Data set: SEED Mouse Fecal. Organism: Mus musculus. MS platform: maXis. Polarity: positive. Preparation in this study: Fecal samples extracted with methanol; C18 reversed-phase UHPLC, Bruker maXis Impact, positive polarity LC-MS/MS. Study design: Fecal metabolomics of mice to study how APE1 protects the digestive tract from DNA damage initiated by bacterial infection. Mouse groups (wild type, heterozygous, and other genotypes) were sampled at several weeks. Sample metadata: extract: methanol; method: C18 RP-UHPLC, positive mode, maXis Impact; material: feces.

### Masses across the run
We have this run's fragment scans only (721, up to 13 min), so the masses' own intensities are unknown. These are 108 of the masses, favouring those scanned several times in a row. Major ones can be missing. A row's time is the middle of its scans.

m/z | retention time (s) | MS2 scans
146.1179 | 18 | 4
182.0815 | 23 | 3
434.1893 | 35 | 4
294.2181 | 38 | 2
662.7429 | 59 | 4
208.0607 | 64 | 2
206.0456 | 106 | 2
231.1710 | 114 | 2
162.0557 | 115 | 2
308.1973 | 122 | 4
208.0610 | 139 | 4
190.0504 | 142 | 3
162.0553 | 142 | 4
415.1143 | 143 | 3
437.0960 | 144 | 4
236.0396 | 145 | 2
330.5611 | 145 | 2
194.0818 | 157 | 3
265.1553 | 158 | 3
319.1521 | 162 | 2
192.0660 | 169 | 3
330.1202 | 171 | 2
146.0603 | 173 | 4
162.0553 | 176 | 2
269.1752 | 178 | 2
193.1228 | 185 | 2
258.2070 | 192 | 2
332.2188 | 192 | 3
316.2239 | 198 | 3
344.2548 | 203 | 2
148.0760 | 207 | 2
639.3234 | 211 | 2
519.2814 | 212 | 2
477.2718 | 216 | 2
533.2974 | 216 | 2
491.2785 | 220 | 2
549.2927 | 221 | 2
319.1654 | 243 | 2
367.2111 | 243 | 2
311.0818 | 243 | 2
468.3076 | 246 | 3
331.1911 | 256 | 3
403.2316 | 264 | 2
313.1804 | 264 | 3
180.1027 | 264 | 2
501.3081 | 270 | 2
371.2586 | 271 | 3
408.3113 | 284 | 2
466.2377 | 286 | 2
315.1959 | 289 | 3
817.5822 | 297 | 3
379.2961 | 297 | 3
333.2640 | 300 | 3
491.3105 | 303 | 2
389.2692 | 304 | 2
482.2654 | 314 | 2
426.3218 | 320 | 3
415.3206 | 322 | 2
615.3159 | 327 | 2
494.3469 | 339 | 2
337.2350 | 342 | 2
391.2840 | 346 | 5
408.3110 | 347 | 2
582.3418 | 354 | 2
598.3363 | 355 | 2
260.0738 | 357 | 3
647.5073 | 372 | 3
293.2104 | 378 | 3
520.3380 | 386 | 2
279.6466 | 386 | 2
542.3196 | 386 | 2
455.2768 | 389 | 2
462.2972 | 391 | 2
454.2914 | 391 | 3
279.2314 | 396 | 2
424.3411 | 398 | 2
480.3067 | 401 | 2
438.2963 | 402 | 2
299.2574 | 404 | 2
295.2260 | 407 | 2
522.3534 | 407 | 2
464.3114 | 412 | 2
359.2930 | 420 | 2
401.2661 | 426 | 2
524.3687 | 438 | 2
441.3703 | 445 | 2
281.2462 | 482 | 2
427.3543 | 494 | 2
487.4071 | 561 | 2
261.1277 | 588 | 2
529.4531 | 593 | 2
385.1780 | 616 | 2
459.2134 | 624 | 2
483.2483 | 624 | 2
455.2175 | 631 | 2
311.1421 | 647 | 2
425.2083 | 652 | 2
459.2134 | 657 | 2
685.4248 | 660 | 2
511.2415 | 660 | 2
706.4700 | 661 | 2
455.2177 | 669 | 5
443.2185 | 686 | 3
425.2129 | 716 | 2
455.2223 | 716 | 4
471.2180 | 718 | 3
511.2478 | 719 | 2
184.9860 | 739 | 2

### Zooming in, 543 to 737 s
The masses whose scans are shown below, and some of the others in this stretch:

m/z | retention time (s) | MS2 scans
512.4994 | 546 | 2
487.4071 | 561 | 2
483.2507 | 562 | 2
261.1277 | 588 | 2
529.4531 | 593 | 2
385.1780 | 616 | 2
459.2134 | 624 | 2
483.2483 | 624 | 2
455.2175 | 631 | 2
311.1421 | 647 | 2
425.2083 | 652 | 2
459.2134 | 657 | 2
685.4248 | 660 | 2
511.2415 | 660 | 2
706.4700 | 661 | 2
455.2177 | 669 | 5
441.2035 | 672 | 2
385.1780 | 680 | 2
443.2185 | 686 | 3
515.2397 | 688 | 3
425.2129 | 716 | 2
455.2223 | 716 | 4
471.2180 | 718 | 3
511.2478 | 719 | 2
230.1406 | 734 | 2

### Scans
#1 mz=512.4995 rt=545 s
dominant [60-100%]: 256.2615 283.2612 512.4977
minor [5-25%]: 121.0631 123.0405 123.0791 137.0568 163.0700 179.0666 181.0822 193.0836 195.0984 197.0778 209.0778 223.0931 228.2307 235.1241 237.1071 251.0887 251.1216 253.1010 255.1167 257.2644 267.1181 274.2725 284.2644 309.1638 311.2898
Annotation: Formula candidates: C32H66NO3+, score 0.17. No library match.

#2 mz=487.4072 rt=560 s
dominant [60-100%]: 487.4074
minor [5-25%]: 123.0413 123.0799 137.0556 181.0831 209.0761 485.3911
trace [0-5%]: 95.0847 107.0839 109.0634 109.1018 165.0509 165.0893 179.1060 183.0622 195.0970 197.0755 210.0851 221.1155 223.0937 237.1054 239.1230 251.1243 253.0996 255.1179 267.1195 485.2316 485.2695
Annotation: By mass alone: 109.1018 C8H13+. Formula: undetermined. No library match.

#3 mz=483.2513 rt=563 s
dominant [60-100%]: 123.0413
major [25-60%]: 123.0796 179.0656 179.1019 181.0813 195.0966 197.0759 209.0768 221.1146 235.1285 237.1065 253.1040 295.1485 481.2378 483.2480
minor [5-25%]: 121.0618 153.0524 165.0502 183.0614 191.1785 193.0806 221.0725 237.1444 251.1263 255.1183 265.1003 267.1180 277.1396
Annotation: Ion formula probably C23H40NaO9+. A better scan would help confirm this.
Peak assignments: 121.0618: C6H10NaO+ | 123.0413: C5H8NaO2+ | 153.0524: C6H10NaO3+ | 183.0614: C7H12NaO4+ | 209.0768: C9H14NaO4+ | 221.1146: C11H18NaO3+ | 235.1285: C12H20NaO3+ | 237.1444: C12H22NaO3+ | 267.1180: C12H20NaO5+ | 277.1396: C14H22NaO4+

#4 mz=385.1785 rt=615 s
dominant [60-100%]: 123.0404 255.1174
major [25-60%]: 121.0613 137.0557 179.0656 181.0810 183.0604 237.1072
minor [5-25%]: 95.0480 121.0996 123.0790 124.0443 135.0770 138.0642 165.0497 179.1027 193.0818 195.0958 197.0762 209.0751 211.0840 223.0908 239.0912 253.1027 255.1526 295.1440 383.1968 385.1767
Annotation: Formula candidates: C18H29N2O5S+, score 0.15. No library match.

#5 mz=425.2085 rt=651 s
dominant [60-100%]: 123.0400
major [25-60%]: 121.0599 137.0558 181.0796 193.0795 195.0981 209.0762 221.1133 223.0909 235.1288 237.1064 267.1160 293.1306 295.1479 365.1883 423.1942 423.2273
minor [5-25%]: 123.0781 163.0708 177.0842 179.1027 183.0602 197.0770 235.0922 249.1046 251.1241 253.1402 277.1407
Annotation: Mass differences fit C2H4O2 to 365.1883. Formula: undetermined. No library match.

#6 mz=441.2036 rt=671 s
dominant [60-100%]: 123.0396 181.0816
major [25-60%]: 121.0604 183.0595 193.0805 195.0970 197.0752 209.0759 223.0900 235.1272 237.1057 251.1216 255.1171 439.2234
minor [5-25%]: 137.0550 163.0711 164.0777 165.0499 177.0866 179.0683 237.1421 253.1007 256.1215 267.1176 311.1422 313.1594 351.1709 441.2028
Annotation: Formula: undetermined. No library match.

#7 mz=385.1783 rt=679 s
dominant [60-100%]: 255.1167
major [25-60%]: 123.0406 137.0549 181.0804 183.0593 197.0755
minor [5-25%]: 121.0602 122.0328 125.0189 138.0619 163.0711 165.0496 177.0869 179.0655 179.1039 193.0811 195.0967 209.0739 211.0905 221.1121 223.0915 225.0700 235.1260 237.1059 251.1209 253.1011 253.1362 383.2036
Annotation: Formula candidates: C18H29N2O5S+, score 0.14. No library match.

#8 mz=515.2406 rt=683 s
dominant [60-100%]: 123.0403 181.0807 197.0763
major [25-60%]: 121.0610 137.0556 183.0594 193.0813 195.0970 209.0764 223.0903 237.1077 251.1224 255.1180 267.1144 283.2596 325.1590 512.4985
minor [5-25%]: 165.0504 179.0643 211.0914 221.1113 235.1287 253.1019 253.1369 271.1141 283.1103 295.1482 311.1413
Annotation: Ion formula probably C21H35N6O9+. This spectrum alone may not be enough to confirm it.
Peak assignments: 121.0610: C3H9N2O3+ | 165.0504: C4H9N2O5+ | 193.0813: C6H13N2O5+ | 195.0970: C6H15N2O5+ | 197.0763: C5H13N2O6+ | 267.1144: C16H15N2O2+ | 283.2596: C14H31N6+ | 295.1482: C11H23N2O7+ | 311.1413: C18H19N2O3+

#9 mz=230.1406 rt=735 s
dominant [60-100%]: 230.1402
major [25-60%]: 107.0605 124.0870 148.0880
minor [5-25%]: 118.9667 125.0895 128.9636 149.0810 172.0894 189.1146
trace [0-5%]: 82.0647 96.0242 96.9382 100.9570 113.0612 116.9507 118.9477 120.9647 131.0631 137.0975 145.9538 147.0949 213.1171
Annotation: Ion formula C12H16N5+; adduct and structure open. Class: Diazines.
Peak assignments: 82.0647: C5H8N+ | 107.0605: C6H7N2+ | 124.0870: C6H10N3+ | 148.0880: C8H10N3+ loss of C4H6N2 | 149.0810: C7H9N4+ loss of C5H7N | 189.1146: C10H13N4+ loss of C2H3N | 230.1402: precursor

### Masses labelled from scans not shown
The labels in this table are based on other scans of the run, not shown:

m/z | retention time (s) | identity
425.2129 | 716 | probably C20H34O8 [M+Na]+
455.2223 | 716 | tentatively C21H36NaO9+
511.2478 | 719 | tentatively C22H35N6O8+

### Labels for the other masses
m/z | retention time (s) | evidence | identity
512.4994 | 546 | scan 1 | no label
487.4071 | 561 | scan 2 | no label
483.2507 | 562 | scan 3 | tentatively C23H40NaO9+
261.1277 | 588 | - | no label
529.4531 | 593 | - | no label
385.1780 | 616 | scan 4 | no label
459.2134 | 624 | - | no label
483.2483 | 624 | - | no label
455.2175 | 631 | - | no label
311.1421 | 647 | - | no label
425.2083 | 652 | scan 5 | no label
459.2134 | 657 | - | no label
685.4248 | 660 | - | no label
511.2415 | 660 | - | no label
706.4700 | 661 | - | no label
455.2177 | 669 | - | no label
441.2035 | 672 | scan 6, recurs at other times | no label (perhaps background, or a peak's tail)
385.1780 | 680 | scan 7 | no label
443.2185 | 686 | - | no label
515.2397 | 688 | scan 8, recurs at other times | tentatively C21H35N6O9+ (perhaps background, or a peak's tail)
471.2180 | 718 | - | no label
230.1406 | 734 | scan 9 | C12H16N5+